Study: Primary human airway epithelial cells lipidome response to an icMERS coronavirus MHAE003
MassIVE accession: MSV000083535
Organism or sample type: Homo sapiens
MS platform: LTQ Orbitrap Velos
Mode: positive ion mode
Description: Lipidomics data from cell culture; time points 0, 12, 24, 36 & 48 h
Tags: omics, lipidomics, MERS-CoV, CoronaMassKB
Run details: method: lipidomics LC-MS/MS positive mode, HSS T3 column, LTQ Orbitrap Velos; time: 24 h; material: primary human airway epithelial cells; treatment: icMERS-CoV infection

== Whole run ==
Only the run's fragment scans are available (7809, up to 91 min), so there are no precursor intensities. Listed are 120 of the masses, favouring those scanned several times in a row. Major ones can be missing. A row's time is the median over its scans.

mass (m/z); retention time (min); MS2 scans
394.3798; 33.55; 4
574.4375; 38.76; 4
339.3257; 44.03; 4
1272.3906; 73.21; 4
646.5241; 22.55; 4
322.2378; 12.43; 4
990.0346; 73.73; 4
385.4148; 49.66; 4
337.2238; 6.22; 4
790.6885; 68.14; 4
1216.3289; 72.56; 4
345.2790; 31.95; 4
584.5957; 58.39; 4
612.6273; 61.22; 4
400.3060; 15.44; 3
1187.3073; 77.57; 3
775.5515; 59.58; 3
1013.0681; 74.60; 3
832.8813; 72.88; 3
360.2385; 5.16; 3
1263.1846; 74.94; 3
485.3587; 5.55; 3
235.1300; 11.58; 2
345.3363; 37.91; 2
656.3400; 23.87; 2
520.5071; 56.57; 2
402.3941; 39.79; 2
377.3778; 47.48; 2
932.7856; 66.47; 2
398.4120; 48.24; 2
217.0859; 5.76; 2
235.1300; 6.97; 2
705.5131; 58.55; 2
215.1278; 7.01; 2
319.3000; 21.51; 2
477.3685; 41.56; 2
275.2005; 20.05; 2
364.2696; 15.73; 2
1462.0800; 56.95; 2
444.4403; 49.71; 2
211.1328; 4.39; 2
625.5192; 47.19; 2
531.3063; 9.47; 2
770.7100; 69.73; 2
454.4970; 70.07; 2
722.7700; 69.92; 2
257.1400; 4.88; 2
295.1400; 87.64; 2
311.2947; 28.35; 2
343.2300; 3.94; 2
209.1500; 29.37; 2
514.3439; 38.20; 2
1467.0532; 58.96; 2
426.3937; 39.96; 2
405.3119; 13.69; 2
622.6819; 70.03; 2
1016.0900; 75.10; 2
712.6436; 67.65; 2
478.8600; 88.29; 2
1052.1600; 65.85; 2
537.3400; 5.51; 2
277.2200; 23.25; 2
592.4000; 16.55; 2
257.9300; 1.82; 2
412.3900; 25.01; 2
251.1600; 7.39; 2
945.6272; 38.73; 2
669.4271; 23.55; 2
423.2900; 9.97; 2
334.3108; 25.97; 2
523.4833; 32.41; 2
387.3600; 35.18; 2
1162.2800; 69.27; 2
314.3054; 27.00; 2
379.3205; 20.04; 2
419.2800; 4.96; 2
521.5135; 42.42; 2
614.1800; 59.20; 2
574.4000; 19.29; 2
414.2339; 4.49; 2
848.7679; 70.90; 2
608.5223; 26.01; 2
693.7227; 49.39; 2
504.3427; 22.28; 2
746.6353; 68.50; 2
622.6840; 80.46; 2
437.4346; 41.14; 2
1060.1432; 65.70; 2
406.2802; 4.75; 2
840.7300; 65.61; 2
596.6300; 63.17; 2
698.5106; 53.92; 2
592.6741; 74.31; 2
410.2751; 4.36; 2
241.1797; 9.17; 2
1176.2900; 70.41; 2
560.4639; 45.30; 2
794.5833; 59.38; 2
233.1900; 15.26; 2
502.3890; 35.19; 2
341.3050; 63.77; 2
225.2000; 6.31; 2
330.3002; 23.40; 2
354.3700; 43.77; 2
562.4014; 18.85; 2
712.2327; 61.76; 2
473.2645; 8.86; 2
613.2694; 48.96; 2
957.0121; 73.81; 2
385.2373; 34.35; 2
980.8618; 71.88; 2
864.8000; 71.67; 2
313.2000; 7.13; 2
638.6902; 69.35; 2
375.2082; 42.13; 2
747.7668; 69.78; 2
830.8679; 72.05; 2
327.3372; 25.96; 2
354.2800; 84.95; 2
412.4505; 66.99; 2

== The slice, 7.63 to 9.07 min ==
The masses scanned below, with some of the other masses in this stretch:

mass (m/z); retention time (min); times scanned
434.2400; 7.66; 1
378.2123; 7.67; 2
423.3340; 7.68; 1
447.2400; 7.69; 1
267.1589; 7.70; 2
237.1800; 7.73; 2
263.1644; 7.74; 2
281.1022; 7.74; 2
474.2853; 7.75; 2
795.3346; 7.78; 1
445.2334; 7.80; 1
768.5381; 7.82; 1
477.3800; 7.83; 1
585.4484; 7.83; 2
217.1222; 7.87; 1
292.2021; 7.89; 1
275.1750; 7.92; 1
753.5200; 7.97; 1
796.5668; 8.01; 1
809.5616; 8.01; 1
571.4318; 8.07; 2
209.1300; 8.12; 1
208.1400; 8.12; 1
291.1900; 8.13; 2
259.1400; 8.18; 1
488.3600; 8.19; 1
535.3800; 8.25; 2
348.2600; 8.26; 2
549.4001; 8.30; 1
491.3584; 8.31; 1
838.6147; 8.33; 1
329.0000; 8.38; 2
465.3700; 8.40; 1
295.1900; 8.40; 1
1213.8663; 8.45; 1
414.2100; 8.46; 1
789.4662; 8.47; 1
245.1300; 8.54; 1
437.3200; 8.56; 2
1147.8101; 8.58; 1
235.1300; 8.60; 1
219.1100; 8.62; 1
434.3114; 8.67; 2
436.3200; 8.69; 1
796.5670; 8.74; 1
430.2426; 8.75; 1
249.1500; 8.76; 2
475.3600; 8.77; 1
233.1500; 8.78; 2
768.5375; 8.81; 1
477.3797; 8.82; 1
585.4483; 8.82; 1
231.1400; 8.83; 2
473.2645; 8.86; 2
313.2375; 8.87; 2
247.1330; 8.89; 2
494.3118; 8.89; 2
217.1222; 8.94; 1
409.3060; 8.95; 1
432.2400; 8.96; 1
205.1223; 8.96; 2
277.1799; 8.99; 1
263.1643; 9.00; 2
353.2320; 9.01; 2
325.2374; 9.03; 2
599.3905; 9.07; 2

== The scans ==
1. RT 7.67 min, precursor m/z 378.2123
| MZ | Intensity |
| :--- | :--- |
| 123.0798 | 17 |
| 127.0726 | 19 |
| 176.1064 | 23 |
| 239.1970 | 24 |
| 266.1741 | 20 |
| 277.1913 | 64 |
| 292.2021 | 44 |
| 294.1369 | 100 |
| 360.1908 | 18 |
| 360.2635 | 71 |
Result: Ion formula probably C17H32NO8+. The call may need more than this one scan.

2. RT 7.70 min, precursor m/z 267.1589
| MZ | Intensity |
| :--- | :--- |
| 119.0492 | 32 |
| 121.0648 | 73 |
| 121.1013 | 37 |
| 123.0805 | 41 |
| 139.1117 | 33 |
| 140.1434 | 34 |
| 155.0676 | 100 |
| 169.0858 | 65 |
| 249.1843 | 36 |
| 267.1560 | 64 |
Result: Mass differences fit C6H10O4 to 121.1013. Low-mass fragments fit 121.1013 C9H13+.

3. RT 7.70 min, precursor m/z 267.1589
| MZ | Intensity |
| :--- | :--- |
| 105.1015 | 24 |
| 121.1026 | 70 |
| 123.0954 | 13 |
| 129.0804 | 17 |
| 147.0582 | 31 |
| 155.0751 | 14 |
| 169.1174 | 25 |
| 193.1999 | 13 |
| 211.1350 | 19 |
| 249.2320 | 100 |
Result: Ion formula probably C15H23O4+. Much of the strong signal is not assigned to this ion.

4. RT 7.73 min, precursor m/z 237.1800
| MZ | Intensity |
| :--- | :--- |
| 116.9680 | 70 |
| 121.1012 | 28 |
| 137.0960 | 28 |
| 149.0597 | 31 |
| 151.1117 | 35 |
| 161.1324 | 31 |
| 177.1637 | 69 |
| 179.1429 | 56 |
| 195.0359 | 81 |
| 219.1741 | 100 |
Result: Unassigned.

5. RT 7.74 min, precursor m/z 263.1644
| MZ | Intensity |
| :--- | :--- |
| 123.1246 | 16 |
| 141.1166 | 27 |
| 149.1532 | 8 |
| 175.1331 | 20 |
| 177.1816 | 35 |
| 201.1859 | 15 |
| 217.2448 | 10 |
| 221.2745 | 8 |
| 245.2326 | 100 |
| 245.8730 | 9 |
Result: Ion formula C16H23O3+; adduct and structure open. A better scan would help confirm this. Much of the strong signal is not assigned to this ion.

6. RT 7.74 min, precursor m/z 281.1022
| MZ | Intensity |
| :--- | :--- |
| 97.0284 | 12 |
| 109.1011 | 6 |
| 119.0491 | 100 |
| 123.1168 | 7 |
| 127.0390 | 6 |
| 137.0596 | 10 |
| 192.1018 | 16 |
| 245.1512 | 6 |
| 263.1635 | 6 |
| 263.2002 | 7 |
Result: Ion formula C14H17O6+; adduct and structure open.
Annotated peaks: 137.0596 = C8H9O2+; 127.0390 = C6H7O3+; 119.0491 = C8H7O+; 109.1011 = C8H13+; 97.0284 = C5H5O2+

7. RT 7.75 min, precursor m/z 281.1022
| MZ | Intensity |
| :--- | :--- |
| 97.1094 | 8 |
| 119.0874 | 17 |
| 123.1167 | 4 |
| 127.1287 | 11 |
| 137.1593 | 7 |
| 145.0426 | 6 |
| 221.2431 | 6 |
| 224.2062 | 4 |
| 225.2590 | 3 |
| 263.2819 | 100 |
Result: Ion formula C14H17O6+; adduct and structure open. A better scan would help confirm this. Much of the strong signal is not assigned to this ion.

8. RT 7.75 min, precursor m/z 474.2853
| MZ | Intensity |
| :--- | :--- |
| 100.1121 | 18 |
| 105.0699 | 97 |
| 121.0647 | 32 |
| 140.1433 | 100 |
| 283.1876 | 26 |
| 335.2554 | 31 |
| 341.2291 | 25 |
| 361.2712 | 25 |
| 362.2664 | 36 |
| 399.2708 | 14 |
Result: Low-mass fragments fit 140.1433 C9H18N+, 105.0699 C8H9+, 100.1121 C6H14N+.

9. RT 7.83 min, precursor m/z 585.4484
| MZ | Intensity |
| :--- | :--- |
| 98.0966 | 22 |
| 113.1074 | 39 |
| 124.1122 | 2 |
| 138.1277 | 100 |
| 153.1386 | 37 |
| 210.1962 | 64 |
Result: Low-mass fragments fit 153.1386 C9H17N2+, 138.1277 C9H16N+, 113.1074 C6H13N2+, 98.0966 C6H12N+.

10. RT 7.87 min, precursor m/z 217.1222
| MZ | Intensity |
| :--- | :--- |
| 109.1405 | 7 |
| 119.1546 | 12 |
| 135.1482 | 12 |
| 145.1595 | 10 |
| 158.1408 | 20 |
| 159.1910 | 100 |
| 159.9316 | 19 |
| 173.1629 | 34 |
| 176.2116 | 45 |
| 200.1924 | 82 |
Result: Ion formula probably C14H17O2+. A better scan would help confirm this. Much of the strong signal is not assigned to this ion.

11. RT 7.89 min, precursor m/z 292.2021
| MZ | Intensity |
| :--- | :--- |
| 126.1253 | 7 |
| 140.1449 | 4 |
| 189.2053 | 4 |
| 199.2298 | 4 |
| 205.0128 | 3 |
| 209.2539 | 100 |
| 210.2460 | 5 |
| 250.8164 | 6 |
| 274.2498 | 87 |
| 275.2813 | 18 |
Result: Ion formula probably C16H26N3O2+. A better scan would help confirm this.

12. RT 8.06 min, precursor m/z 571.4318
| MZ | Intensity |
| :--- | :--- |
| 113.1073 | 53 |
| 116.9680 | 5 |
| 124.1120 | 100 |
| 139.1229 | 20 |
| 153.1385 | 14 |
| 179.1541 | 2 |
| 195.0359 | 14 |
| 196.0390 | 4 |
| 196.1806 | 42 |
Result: Low-mass fragments fit 153.1385 C9H17N2+, 139.1229 C8H15N2+, 124.1120 C8H14N+, 113.1073 C6H13N2+.

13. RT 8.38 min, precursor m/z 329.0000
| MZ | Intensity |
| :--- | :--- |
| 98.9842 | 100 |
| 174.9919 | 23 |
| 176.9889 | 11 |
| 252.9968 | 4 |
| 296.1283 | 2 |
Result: Likely formula C10H14N2O4S2 ([M+K]+, ion C10H14KN2O4S2+). Class: Benzene and substituted derivatives.
Annotated peaks: 176.9889 = C6H6KN2S+; 98.9842 = C2H4KO2+

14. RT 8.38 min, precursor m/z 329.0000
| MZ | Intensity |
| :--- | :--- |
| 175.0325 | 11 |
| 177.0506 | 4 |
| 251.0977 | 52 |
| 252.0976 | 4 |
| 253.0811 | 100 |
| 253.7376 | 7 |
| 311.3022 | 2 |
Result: Ion formula C10H14KN2O4S2+; adduct and structure open. A better scan would help confirm this. Much of the strong signal is not assigned to this ion.

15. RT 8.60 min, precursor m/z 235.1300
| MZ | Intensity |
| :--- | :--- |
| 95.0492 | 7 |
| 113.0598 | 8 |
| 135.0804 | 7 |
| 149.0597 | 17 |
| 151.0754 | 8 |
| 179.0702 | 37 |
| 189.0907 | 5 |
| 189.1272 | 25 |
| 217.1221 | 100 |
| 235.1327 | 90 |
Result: Likely formula C14H18O3 ([M+H]+, ion C14H19O3+).
Annotated peaks: 235.1327 = C14H19O3+ precursor; 217.1221 = C14H17O2+ (H2O lost); 189.1272 = C13H17O+ (CH2O2 lost); 189.0907 = C12H13O2+ (C2H6O lost); 179.0702 = C10H11O3+ (C4H8 lost); 151.0754 = C9H11O2+ (C5H8O lost); 149.0597 = C9H9O2+ (C5H10O lost); 135.0804 = C9H11O+; 113.0598 = C6H9O2+; 95.0492 = C6H7O+

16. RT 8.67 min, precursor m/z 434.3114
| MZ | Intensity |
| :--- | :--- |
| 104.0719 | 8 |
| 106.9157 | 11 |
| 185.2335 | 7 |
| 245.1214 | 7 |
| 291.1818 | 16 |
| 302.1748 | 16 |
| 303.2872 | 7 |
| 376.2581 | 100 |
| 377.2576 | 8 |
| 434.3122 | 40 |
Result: No annotation.

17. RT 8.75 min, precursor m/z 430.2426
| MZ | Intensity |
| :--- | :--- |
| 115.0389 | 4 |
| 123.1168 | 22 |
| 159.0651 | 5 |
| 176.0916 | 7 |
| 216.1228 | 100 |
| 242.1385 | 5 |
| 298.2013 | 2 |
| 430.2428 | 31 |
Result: [M+H]+ of C21H35NO8, probably COC(=O)CCC(=O)OCCN1C(C)(C)CC(OC(=O)CCC(=O)OC)CC1(C)C. Class: Carboxylic acids and derivatives.
Chance of each structure for C21H35NO8 [M+H]+: COC(=O)CCC(=O)OCCN1C(C)(C)CC(OC(=O)CCC(=O)OC)CC1(C)C (77%); other (23%)
Annotated peaks: 430.2428 = C21H36NO8+ precursor; 242.1385 = C12H20NO4+; 216.1228 = C10H18NO4+; 176.0916 = C7H14NO4+; 159.0651 = C7H11O4+ (piece *CCOC(=O)CCC(=O)OC); 123.1168 = C9H15+; 115.0389 = C5H7O3+ (piece *C(=O)CCC(=O)OC)

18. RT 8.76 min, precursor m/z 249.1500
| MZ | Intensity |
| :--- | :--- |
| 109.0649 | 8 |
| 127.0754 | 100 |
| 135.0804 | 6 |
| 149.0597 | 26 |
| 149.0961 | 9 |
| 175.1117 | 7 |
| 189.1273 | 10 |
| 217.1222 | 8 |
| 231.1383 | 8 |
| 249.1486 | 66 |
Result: Likely formula C15H20O3 ([M+H]+, ion C15H21O3+).
Annotated peaks: 249.1486 = C15H21O3+ precursor; 231.1383 = C15H19O2+ (H2O lost); 217.1222 = C14H17O2+ (CH4O lost); 189.1273 = C13H17O+ (C2H4O2 lost); 175.1117 = C12H15O+ (C3H6O2 lost); 149.0961 = C10H13O+; 149.0597 = C9H9O2+; 135.0804 = C9H11O+; 127.0754 = C7H11O2+; 109.0649 = C7H9O+

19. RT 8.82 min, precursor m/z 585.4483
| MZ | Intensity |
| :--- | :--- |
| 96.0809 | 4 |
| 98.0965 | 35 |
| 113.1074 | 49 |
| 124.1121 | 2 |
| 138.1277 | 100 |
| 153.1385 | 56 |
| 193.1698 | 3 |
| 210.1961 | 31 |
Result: Low-mass fragments fit 153.1385 C9H17N2+, 138.1277 C9H16N+, 113.1074 C6H13N2+, 98.0965 C6H12N+.

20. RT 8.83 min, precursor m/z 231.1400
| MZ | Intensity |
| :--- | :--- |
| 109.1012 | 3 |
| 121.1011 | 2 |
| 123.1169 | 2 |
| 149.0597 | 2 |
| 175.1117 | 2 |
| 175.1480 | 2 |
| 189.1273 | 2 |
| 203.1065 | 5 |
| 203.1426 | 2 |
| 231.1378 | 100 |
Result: Ion formula C15H19O2+; adduct and structure open.
Annotated peaks: 231.1378 = C15H19O2+ precursor; 203.1426 = C14H19O+ (CO lost); 203.1065 = C13H15O2+ (C2H4 lost); 189.1273 = C13H17O+ (C2H2O lost); 175.1480 = C13H19+ (C2O2 lost); 175.1117 = C12H15O+ (C3H4O lost); 149.0597 = C9H9O2+ (C6H10 lost); 123.1169 = C9H15+; 121.1011 = C9H13+; 109.1012 = C8H13+

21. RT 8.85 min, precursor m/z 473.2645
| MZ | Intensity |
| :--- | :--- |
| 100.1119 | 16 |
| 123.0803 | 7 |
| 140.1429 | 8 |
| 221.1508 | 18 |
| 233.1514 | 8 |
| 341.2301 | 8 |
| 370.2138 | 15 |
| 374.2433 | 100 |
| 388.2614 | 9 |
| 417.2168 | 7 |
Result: Low-mass fragments fit 140.1429 C9H18N+, 100.1119 C6H14N+.

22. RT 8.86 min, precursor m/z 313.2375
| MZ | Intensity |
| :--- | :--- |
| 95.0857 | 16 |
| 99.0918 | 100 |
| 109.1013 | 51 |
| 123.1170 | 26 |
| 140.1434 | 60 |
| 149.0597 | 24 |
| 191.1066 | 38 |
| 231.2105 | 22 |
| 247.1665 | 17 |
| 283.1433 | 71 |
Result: Ion formula probably C18H33O4+. The call may need more than this one scan.

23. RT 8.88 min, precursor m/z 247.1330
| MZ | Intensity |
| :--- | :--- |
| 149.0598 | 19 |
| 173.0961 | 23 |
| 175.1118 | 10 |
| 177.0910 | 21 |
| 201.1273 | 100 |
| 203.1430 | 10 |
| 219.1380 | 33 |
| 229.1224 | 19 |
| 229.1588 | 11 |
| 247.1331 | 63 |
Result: Likely formula C15H18O3 ([M+H]+, ion C15H19O3+).
Annotated peaks: 247.1331 = C15H19O3+ precursor; 229.1224 = C15H17O2+ (H2O lost); 219.1380 = C14H19O2+ (CO lost); 203.1430 = C14H19O+ (CO2 lost); 201.1273 = C14H17O+ (CH2O2 lost); 177.0910 = C11H13O2+ (C4H6O lost); 175.1118 = C12H15O+ (C3H4O2 lost); 173.0961 = C12H13O+ (C3H6O2 lost); 149.0598 = C9H9O2+ (C6H10O lost)

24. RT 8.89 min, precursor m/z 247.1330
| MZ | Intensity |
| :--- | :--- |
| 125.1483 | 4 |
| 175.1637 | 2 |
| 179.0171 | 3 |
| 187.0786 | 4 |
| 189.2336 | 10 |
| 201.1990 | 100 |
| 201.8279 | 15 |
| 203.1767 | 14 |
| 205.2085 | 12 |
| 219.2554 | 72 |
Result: Ion formula C15H19O3+; adduct and structure open. A better scan would help confirm this. Much of the strong signal is not assigned to this ion.

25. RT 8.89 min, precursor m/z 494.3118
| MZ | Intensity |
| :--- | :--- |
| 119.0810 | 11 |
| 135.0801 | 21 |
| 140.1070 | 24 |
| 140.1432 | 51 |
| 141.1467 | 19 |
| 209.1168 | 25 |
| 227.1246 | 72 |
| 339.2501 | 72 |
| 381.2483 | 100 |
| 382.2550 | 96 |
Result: Ion formula probably C27H44NO7+. A better scan would help confirm this.

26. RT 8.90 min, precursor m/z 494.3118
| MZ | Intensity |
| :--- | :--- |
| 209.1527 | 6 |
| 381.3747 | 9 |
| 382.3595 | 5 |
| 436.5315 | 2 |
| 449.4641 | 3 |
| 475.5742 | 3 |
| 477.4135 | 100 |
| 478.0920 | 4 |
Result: Ion formula probably C27H44NO7+. A better scan would help confirm this. Much of the strong signal is not assigned to this ion.

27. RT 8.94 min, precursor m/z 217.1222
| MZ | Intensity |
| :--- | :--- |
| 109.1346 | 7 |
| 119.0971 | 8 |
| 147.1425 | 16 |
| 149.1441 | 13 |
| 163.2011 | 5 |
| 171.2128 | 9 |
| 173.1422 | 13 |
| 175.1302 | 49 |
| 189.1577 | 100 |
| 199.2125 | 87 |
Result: Ion formula probably C14H17O2+. A better scan would help confirm this. Much of the strong signal is not assigned to this ion.

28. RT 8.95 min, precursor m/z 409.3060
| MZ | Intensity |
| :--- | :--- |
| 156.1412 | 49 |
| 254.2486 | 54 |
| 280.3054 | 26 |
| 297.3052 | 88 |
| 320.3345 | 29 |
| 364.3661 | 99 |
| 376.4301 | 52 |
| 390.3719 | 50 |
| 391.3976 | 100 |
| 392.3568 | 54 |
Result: Ion formula probably C23H41N2O4+. A better scan would help confirm this. Much of the strong signal is not assigned to this ion.

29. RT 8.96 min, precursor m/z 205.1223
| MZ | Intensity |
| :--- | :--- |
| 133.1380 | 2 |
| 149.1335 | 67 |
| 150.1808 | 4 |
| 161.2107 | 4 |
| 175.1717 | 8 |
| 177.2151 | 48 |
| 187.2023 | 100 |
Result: Ion formula C13H17O2+; adduct and structure open. A better scan would help confirm this. Much of the strong signal is not assigned to this ion.

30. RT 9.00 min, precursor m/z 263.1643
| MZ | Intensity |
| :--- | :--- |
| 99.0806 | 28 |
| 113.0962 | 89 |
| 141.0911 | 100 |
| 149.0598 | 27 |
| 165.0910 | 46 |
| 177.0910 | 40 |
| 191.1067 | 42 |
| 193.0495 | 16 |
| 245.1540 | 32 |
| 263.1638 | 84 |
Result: Likely formula C16H22O3 ([M+H]+, ion C16H23O3+).
Annotated peaks: 263.1638 = C16H23O3+ precursor; 245.1540 = C16H21O2+ (H2O lost); 191.1067 = C12H15O2+ (C4H8O lost); 177.0910 = C11H13O2+ (C5H10O lost); 165.0910 = C10H13O2+ (C6H10O lost); 149.0598 = C9H9O2+; 141.0911 = C8H13O2+; 113.0962 = C7H13O+; 99.0806 = C6H11O+

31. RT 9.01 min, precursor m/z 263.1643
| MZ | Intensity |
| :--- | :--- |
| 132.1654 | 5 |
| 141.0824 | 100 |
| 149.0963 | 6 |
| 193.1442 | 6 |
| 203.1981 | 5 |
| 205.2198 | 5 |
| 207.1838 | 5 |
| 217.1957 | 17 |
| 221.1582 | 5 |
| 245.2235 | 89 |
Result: Ion formula C16H23O3+; adduct and structure open. A better scan would help confirm this. Much of the strong signal is not assigned to this ion.

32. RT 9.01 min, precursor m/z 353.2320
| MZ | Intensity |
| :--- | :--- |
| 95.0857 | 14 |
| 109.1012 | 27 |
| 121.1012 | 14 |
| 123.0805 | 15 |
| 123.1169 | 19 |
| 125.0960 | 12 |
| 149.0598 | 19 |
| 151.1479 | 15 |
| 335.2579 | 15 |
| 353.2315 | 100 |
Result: Ion formula C20H33O5+; adduct and structure open.
Annotated peaks: 353.2315 = C20H33O5+ precursor; 151.1479 = C11H19+; 149.0598 = C9H9O2+; 125.0960 = C8H13O+; 123.1169 = C9H15+; 123.0805 = C8H11O+; 121.1012 = C9H13+; 109.1012 = C8H13+; 95.0857 = C7H11+

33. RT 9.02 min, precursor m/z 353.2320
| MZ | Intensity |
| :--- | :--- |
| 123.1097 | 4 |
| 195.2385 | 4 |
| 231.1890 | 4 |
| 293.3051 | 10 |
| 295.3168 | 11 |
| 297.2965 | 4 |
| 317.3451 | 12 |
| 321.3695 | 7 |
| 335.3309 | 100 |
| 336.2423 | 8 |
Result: Ion formula C20H33O5+; adduct and structure open. A better scan would help confirm this. Much of the strong signal is not assigned to this ion.

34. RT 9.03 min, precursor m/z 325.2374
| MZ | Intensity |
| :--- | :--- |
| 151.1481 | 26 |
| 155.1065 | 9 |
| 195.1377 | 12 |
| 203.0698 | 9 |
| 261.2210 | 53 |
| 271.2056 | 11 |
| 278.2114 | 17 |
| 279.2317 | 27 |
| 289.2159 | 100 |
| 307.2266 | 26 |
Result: Likely formula C19H32O4 ([M+H]+, ion C19H33O4+).
Annotated peaks: 307.2266 = C19H31O3+ (H2O lost); 289.2159 = C19H29O2+ (2 H2O lost); 279.2317 = C18H31O2+ (CH2O2 lost); 271.2056 = C19H27O+ (3 H2O lost); 261.2210 = C18H29O+ (CH2O2 + H2O lost); 195.1377 = C12H19O2+; 155.1065 = C9H15O2+; 151.1481 = C11H19+

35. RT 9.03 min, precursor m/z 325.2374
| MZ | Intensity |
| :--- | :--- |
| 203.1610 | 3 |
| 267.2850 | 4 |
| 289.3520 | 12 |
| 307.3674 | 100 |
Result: Ion formula C19H33O4+; adduct and structure open. A better scan would help confirm this. Much of the strong signal is not assigned to this ion.

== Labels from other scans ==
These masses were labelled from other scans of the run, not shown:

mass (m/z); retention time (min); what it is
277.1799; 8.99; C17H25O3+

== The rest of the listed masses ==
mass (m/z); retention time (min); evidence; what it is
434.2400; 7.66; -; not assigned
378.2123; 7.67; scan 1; tentatively C17H32NO8+
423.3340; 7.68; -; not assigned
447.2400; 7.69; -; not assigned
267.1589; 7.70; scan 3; tentatively C15H23O4+ (the spectrum may be mixed)
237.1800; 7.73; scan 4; not assigned
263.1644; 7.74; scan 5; probably C16H23O3+ (the spectrum may be mixed)
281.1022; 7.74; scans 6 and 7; C14H17O6+
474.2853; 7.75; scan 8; not assigned
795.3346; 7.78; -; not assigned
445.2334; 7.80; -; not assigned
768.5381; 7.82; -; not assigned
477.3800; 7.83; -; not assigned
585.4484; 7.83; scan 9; not assigned
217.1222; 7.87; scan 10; tentatively C14H17O2+ (the spectrum may be mixed)
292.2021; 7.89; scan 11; tentatively C16H26N3O2+
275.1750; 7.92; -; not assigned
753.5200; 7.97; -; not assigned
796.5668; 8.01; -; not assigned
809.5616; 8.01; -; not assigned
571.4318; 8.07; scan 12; not assigned
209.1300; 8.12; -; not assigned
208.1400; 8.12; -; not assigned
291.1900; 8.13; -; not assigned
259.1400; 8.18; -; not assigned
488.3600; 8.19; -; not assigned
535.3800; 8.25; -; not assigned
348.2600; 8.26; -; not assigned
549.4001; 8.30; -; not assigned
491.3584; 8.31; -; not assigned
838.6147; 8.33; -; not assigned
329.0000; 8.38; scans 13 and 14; probably C10H14N2O4S2 [M+K]+
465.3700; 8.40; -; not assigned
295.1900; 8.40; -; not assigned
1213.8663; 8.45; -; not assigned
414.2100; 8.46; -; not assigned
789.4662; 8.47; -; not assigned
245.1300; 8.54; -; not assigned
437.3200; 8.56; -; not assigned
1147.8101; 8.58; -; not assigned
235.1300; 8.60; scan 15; probably C14H18O3 [M+H]+
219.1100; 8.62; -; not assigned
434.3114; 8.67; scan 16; not assigned
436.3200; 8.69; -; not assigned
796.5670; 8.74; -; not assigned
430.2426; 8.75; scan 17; likely COC(=O)CCC(=O)OCCN1C(C)(C)CC(OC(=O)CCC(=O)OC)CC1(C)C, C21H35NO8 [M+H]+, usually a lab contaminant
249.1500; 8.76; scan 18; probably C15H20O3 [M+H]+
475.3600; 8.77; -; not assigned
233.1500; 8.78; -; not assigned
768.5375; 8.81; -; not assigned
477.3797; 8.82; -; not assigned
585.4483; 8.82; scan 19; not assigned
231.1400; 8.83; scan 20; C15H19O2+
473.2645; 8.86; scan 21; not assigned
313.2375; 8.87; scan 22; tentatively C18H33O4+
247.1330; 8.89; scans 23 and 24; probably C15H18O3 [M+H]+
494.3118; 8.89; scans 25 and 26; tentatively C27H44NO7+
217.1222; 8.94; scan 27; tentatively C14H17O2+ (the spectrum may be mixed)
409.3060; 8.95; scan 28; tentatively C23H41N2O4+ (the spectrum may be mixed)
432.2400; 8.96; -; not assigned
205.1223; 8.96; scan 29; probably C13H17O2+ (the spectrum may be mixed)
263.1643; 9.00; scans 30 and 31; probably C16H22O3 [M+H]+
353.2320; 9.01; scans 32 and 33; C20H33O5+
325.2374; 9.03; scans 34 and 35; probably C19H32O4 [M+H]+
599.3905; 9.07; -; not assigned